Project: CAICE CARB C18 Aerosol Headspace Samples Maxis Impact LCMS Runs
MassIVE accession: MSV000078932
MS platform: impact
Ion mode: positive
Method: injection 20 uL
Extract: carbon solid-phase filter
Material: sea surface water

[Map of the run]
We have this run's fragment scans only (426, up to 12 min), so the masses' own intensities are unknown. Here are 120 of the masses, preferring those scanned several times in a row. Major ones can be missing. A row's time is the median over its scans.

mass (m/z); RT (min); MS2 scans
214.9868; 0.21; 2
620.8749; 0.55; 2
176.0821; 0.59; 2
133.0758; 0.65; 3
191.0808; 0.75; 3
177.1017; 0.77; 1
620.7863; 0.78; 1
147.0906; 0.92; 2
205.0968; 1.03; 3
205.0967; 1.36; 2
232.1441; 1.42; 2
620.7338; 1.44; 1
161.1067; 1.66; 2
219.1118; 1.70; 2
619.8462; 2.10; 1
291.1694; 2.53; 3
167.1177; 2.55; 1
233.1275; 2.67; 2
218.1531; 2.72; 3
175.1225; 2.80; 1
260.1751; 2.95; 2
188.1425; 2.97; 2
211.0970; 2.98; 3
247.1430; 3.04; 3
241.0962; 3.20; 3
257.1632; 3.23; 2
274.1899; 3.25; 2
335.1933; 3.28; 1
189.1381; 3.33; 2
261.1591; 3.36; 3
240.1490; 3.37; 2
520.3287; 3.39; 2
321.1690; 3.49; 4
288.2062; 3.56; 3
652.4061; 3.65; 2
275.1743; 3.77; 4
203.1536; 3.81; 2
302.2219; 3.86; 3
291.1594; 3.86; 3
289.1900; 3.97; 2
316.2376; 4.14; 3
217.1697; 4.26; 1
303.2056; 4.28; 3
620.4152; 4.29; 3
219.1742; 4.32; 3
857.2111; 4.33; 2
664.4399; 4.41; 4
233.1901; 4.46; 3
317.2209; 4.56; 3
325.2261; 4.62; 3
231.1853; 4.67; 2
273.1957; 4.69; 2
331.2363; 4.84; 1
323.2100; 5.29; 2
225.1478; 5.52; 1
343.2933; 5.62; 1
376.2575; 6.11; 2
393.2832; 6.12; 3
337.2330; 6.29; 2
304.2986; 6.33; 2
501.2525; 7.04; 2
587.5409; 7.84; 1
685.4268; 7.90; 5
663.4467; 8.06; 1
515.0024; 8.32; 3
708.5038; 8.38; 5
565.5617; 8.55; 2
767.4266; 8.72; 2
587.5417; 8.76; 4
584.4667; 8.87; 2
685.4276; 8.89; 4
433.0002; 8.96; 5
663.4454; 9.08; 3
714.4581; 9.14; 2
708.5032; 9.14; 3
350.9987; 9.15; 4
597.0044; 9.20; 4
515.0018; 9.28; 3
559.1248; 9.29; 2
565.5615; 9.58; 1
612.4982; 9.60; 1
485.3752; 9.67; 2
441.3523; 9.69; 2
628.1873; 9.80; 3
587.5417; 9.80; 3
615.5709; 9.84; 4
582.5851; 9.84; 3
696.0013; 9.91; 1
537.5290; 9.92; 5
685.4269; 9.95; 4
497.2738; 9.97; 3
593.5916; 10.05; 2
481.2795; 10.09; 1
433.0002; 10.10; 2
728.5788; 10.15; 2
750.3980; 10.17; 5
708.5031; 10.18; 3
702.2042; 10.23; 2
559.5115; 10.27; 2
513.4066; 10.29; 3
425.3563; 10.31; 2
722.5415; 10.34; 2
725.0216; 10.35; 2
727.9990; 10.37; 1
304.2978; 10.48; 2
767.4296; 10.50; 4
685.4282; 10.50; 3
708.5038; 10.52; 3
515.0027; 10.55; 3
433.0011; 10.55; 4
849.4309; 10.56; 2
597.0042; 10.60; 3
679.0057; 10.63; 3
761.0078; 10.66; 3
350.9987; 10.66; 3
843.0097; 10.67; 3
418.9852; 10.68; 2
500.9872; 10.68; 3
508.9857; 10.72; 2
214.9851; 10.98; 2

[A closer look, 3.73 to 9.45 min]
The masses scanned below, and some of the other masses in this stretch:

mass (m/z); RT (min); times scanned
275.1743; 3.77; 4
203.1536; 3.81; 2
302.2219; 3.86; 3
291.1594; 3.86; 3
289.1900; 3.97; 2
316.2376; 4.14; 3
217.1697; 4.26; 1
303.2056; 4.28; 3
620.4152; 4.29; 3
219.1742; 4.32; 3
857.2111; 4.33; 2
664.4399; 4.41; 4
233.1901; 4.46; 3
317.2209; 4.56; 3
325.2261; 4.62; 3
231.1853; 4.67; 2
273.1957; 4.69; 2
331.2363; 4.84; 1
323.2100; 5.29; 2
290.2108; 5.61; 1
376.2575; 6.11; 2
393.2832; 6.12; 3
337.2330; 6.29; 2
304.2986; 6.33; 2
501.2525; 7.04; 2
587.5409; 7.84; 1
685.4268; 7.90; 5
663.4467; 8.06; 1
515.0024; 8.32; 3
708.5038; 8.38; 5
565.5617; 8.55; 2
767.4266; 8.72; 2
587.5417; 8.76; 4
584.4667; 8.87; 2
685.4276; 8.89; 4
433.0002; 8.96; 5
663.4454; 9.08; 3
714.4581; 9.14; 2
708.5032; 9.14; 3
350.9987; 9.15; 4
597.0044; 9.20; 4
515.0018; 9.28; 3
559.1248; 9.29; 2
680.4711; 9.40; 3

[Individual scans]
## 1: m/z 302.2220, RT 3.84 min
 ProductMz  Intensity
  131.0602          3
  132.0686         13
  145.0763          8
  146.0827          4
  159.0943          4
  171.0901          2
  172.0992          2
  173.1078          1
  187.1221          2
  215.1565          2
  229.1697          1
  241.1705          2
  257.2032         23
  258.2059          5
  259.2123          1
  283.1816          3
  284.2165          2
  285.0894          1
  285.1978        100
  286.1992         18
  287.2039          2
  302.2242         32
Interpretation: Ion C18H28N3O+, likely [M+H]+ of C18H27N3O; structure open.
Fragment ions:
145.0763: C9H9N2+
257.2032: C17H25N2+
285.1978: C18H25N2O+
302.2242: C18H28N3O+ (precursor)
Ranked candidates for C18H27N3O [M+H]+:
NC(=O)CCCCCCCCCCc1nc2ccccc2[nH]1 (in silico) (0.21)
something else (0.79)

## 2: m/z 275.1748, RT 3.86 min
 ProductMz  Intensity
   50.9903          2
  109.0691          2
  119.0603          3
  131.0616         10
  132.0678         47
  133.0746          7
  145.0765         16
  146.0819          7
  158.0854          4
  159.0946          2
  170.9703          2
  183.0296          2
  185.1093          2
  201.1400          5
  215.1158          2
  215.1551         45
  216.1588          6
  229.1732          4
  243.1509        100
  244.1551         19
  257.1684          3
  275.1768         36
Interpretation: Ion C16H23N2O2+, likely [M+H]+ of C16H22N2O2; structure open.
Fragment ions:
131.0616: C8H7N2+
133.0746: C8H9N2+
145.0765: C9H9N2+
201.1400: C13H17N2+
215.1551: C14H19N2+
243.1509: C15H19N2O+
275.1768: C16H23N2O2+ (precursor)
Ranked candidates for C16H22N2O2 [M+H]+:
COC(=O)CCCCCCCc1nc2ccccc2[nH]1 (in silico) (0.22)
something else (0.78)

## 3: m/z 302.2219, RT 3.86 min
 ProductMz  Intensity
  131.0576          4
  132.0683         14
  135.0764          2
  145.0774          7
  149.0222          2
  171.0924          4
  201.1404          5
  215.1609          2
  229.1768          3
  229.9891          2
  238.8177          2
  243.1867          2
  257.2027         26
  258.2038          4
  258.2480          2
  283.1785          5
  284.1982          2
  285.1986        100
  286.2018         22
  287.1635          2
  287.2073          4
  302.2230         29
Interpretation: Ion C18H28N3O+, likely [M+H]+ of C18H27N3O; structure open.
Fragment ions:
145.0774: C9H9N2+
201.1404: C13H17N2+
257.2027: C17H25N2+
285.1986: C18H25N2O+
302.2230: C18H28N3O+ (precursor)
Ranked candidates for C18H27N3O [M+H]+:
NC(=O)CCCCCCCCCCc1nc2ccccc2[nH]1 (in silico) (0.21)
something else (0.79)

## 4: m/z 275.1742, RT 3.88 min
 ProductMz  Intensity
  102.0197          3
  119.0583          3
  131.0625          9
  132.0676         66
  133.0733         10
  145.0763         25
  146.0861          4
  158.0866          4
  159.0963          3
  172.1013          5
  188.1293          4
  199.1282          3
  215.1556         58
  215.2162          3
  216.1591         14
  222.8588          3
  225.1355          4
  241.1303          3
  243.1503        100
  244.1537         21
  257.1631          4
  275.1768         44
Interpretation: Ion C16H23N2O2+, likely [M+H]+ of C16H22N2O2; structure open.
Fragment ions:
145.0763: C9H9N2+
215.1556: C14H19N2+
243.1503: C15H19N2O+
275.1768: C16H23N2O2+ (precursor)
Ranked candidates for C16H22N2O2 [M+H]+:
COC(=O)CCCCCCCc1nc2ccccc2[nH]1 (in silico) (0.22)
something else (0.78)

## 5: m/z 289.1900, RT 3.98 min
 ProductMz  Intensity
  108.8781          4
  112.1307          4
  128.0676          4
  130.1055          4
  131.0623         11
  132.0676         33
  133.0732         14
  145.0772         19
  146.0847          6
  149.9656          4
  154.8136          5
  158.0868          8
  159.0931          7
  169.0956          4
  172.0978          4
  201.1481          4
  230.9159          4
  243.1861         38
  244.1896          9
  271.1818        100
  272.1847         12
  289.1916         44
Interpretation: Ion C17H25N2O2+, likely [M+H]+ of C17H24N2O2; structure open.
Fragment ions:
145.0772: C9H9N2+
159.0931: C10H11N2+
169.0956: C8H13N2O2+
243.1861: C16H23N2+
271.1818: C17H23N2O+
289.1916: C17H25N2O2+ (precursor)
Ranked candidates for C17H24N2O2 [M+H]+:
O=C(O)CCCCCCCCCc1nc2ccccc2[nH]1 (in silico) (0.19)
something else (0.81)

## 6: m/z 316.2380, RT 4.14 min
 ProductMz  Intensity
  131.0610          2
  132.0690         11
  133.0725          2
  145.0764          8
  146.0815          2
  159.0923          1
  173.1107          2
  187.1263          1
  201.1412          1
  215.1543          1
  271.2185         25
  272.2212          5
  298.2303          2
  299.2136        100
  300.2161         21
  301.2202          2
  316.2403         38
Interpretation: Ion C19H30N3O+, likely [M+H]+ of C19H29N3O; structure open.
Fragment ions:
145.0764: C9H9N2+
271.2185: C18H27N2+
299.2136: C19H27N2O+
316.2403: C19H30N3O+ (precursor)
Ranked candidates for C19H29N3O [M+H]+:
NC(=O)CCCCCCCCCCCc1nc2ccccc2[nH]1 (in silico) (0.21)
something else (0.79)

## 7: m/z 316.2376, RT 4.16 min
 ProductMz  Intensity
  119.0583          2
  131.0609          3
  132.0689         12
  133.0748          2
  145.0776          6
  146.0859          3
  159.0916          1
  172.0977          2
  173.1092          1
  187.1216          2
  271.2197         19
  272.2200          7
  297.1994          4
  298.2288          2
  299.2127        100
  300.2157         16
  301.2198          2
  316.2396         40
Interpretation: Ion C19H30N3O+, likely [M+H]+ of C19H29N3O; structure open.
Fragment ions:
145.0776: C9H9N2+
271.2197: C18H27N2+
299.2127: C19H27N2O+
316.2396: C19H30N3O+ (precursor)
Ranked candidates for C19H29N3O [M+H]+:
NC(=O)CCCCCCCCCCCc1nc2ccccc2[nH]1 (in silico) (0.21)
something else (0.79)

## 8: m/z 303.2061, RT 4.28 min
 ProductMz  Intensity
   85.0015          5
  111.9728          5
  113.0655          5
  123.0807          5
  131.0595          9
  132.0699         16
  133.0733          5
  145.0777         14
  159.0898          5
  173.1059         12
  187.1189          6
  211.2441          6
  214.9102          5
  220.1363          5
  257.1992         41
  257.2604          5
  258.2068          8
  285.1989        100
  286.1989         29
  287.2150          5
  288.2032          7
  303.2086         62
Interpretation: Ion C18H27N2O2+, likely [M+H]+ of C18H26N2O2; structure open.
Fragment ions:
85.0015: C2HN2O2+
123.0807: C8H11O+
131.0595: C8H7N2+
145.0777: C9H9N2+
159.0898: C10H11N2+
173.1059: C11H13N2+
257.1992: C17H25N2+
285.1989: C18H25N2O+
303.2086: C18H27N2O2+ (precursor)
Ranked candidates for C18H26N2O2 [M+H]+:
O=C(O)CCCCCCCCCCc1nc2ccccc2[nH]1 (in silico) (0.22)
something else (0.78)

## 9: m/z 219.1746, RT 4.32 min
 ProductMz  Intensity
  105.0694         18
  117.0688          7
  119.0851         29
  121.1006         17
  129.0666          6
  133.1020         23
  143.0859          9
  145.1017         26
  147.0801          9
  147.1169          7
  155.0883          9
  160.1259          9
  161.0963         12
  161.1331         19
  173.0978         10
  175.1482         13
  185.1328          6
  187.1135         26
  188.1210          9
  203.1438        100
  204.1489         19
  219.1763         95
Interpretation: Ion formula C15H23O+; adduct and structure open.
Fragment ions:
105.0694: C8H9+
117.0688: C9H9+
119.0851: C9H11+
121.1006: C9H13+
133.1020: C10H13+
145.1017: C11H13+
147.0801: C10H11O+
147.1169: C11H15+
161.0963: C11H13O+
161.1331: C12H17+
175.1482: C13H19+
185.1328: C14H17+
203.1438: C14H19O+
219.1763: C15H23O+ (precursor)

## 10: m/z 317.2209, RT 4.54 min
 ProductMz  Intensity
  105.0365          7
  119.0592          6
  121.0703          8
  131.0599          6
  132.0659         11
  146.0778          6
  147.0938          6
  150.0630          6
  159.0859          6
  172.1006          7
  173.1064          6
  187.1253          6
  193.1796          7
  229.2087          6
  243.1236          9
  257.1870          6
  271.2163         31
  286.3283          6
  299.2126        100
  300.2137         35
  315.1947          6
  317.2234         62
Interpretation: Ion C19H29N2O2+, likely [M+H]+ of C19H28N2O2; structure open.
Fragment ions:
119.0592: C7H7N2+
131.0599: C8H7N2+
173.1064: C11H13N2+
257.1870: C18H25O+
271.2163: C18H27N2+
299.2126: C19H27N2O+
317.2234: C19H29N2O2+ (precursor)
Ranked candidates for C19H28N2O2 [M+H]+:
O=C(O)CCCCCCCCCCCc1nc2ccccc2[nH]1 (in silico) (0.22)
something else (0.78)

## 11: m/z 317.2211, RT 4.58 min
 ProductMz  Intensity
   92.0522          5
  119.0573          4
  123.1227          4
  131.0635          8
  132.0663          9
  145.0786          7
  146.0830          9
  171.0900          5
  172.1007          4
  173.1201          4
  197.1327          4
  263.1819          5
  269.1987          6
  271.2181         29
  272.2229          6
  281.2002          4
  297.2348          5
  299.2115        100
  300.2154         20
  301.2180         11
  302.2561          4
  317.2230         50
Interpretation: Ion C19H29N2O2+, likely [M+H]+ of C19H28N2O2; structure open.
Fragment ions:
171.0900: C11H11N2+
197.1327: C15H17+
269.1987: C18H25N2+
271.2181: C18H27N2+
281.2002: C19H25N2+
299.2115: C19H27N2O+
317.2230: C19H29N2O2+ (precursor)
Ranked candidates for C19H28N2O2 [M+H]+:
O=C(O)CCCCCCCCCCCc1nc2ccccc2[nH]1 (in silico) (0.22)
something else (0.78)

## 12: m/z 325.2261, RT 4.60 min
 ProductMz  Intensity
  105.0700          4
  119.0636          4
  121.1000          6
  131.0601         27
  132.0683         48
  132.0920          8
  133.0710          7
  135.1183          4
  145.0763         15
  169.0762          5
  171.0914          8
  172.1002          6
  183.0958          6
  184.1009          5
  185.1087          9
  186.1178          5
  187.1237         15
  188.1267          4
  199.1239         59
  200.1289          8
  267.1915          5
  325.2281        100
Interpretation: Ion formula C21H29N2O+; adduct and structure open.
Fragment ions:
105.0700: C8H9+
121.1000: C9H13+
131.0601: C8H7N2+
135.1183: C10H15+
145.0763: C9H9N2+
169.0762: C11H9N2+
171.0914: C11H11N2+
185.1087: C12H13N2+
187.1237: C12H15N2+
199.1239: C13H15N2+
325.2281: C21H29N2O+ (precursor)

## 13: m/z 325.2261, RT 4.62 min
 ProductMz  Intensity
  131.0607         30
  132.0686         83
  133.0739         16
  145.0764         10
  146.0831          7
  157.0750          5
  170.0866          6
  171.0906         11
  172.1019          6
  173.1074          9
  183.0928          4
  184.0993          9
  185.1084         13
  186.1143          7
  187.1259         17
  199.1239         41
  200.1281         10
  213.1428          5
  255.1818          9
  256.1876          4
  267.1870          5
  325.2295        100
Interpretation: Ion formula C21H29N2O+; adduct and structure open.
Fragment ions:
131.0607: C8H7N2+
145.0764: C9H9N2+
157.0750: C10H9N2+
171.0906: C11H11N2+
173.1074: C11H13N2+
183.0928: C12H11N2+
185.1084: C12H13N2+
199.1239: C13H15N2+
267.1870: C18H23N2+
325.2295: C21H29N2O+ (precursor)

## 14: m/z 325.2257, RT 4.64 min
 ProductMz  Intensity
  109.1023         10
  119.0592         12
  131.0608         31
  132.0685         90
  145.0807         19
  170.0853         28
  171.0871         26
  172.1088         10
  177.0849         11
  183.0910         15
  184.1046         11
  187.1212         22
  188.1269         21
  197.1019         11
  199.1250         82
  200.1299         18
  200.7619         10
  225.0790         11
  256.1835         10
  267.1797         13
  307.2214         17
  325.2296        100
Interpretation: Tentative composition C21H29N2O+.
Fragment ions:
109.1023: C8H13+
119.0592: C7H7N2+
131.0608: C8H7N2+
183.0910: C12H11N2+
187.1212: C12H15N2+
199.1250: C13H15N2+
325.2296: C21H29N2O+ (precursor)

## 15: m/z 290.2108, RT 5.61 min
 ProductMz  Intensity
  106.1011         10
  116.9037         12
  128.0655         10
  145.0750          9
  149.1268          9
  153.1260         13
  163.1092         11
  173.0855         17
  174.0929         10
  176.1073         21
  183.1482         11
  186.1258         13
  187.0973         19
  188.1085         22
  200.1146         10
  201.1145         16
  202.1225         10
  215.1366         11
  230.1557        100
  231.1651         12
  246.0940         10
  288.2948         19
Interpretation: Ion C18H28NO2+, likely [M+H]+ of C18H27NO2; structure open.
Fragment ions:
153.1260: C10H17O+
174.0929: C11H12NO+
176.1073: C11H14NO+
186.1258: C13H16N+
188.1085: C12H14NO+
202.1225: C13H16NO+
230.1557: C15H20NO+

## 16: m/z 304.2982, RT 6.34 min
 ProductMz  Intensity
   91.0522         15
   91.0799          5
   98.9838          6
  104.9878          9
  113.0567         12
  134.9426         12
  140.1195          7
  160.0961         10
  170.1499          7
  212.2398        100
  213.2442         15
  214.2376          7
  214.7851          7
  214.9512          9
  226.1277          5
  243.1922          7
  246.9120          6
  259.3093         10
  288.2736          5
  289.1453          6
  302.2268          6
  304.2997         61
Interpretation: Ion formula C21H38N+; adduct and structure open.
Fragment ions:
212.2398: C14H30N+
304.2997: C21H38N+ (precursor)

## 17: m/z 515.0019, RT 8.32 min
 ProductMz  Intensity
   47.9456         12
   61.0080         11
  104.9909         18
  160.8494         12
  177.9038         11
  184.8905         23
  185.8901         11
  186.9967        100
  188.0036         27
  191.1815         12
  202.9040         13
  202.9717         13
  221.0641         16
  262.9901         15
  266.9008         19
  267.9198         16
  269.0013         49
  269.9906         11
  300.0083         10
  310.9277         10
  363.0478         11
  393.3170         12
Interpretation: Ranked ion formulas (unconfirmed): C18H25BrKN2O4S2+, score 0.38. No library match.

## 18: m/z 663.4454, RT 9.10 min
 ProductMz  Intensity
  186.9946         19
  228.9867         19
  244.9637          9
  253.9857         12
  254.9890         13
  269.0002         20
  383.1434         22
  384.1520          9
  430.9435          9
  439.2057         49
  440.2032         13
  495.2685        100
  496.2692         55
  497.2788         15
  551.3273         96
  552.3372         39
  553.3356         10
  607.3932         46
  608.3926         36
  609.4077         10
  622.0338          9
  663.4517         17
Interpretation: Tentatively Tris(2,4-di-tert-butylphenyl)phosphate, CC(C)(C)c1ccc(OP(=O)(Oc2ccc(C(C)(C)C)cc2C(C)(C)C)Oc2ccc(C(C)(C)C)cc2C(C)(C)C)c(C(C)(C)C)c1 (C42H63O4P, [M+H]+).
Fragment ions:
383.1434: C22H24O4P+
439.2057: C26H32O4P+
495.2685: C30H40O4P+
497.2788: C30H42O4P+
551.3273: C34H48O4P+
607.3932: C38H56O4P+
609.4077: C38H58O4P+
663.4517: C42H64O4P+ (precursor)
Ranked candidates for C42H63O4P [M+H]+:
Tris(2,4-di-tert-butylphenyl)phosphate, CC(C)(C)c1ccc(OP(=O)(Oc2ccc(C(C)(C)C)cc2C(C)(C)C)Oc2ccc(C(C)(C)C)cc2C(C)(C)C)c(C(C)(C)C)c1 (0.66)
something else (0.34)

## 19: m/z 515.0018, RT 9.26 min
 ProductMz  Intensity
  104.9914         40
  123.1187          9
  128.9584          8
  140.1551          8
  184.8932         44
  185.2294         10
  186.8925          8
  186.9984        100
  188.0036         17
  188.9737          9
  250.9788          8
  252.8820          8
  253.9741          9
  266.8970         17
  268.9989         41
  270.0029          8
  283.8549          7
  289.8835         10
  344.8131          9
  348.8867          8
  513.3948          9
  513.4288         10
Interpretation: By mass alone: 123.1187 C9H15+. Ranked ion formulas (unconfirmed): C18H25BrKN2O4S2+, score 0.39. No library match.

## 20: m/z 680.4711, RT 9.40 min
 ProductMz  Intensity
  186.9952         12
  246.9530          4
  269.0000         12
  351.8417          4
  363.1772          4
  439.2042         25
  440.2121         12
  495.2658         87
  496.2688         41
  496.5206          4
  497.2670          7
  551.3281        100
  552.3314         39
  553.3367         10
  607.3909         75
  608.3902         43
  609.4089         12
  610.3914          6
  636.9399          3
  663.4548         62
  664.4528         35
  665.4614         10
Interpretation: Tentative composition C42H67NO4P+.
Fragment ions:
439.2042: C26H32O4P+
495.2658: C30H40O4P+
551.3281: C34H48O4P+
607.3909: C38H56O4P+
608.3902: C37H55NO4P+
609.4089: C38H58O4P+
663.4548: C42H64O4P+
664.4528: C41H63NO4P+

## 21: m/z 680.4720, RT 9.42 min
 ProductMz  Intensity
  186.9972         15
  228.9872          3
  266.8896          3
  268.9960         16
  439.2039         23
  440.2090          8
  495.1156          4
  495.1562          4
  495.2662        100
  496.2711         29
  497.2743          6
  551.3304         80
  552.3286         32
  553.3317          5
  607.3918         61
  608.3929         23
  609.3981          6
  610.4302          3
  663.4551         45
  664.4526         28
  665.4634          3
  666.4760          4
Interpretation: Tentative composition C42H67NO4P+.
Fragment ions:
439.2039: C26H32O4P+
495.2662: C30H40O4P+
551.3304: C34H48O4P+
552.3286: C33H47NO4P+
607.3918: C38H56O4P+
663.4551: C42H64O4P+
664.4526: C41H63NO4P+

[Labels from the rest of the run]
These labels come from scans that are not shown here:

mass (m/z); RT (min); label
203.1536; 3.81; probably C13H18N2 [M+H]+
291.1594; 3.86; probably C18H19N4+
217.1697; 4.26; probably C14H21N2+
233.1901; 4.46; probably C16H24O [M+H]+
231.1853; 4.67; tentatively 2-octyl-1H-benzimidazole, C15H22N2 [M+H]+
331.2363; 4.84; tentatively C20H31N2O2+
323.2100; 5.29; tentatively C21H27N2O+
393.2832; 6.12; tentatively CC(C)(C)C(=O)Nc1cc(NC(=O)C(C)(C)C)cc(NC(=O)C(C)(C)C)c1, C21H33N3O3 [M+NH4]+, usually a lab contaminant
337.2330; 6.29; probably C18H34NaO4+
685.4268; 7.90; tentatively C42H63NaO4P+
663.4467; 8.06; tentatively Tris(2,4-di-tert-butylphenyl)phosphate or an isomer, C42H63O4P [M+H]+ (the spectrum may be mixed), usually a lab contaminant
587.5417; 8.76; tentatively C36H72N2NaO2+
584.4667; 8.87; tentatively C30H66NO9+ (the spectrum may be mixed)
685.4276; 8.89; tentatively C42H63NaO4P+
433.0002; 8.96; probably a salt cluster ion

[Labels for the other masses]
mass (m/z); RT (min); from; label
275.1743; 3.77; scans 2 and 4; probably C16H22N2O2 [M+H]+
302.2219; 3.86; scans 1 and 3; probably C18H27N3O [M+H]+
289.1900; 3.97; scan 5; probably C17H24N2O2 [M+H]+
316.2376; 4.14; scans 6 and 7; probably C19H29N3O [M+H]+
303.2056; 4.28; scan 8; probably C18H26N2O2 [M+H]+
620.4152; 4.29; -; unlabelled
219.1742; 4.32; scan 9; C15H23O+
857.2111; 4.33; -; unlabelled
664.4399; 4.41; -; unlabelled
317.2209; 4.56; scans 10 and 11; probably C19H28N2O2 [M+H]+
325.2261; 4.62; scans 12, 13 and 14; C21H29N2O+
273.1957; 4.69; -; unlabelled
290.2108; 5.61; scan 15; probably C18H27NO2 [M+H]+
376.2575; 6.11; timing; probably [M+H]+ of the molecule that gives 393.2832 (C21H33N3O3), usually a lab contaminant
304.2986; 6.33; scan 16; C21H38N+
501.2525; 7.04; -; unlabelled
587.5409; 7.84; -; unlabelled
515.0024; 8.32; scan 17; unlabelled
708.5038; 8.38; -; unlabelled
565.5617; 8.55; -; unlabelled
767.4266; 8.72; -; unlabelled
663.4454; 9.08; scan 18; tentatively Tris(2,4-di-tert-butylphenyl)phosphate, C42H63O4P [M+H]+, usually a lab contaminant
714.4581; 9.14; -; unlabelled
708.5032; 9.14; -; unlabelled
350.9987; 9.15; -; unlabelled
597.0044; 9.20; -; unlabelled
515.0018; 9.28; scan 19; unlabelled
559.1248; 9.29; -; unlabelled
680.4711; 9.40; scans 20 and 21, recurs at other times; tentatively C42H67NO4P+ (perhaps background, or a peak's tail)

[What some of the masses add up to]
- At 6.12 min, 2 masses probably come from one molecule, tentatively CC(C)(C)C(=O)Nc1cc(NC(=O)C(C)(C)C)cc(NC(=O)C(C)(C)C)c1 (C21H33N3O3), usually a lab contaminant: 393.2832 [M+NH4]+ and 376.2575 [M+H]+.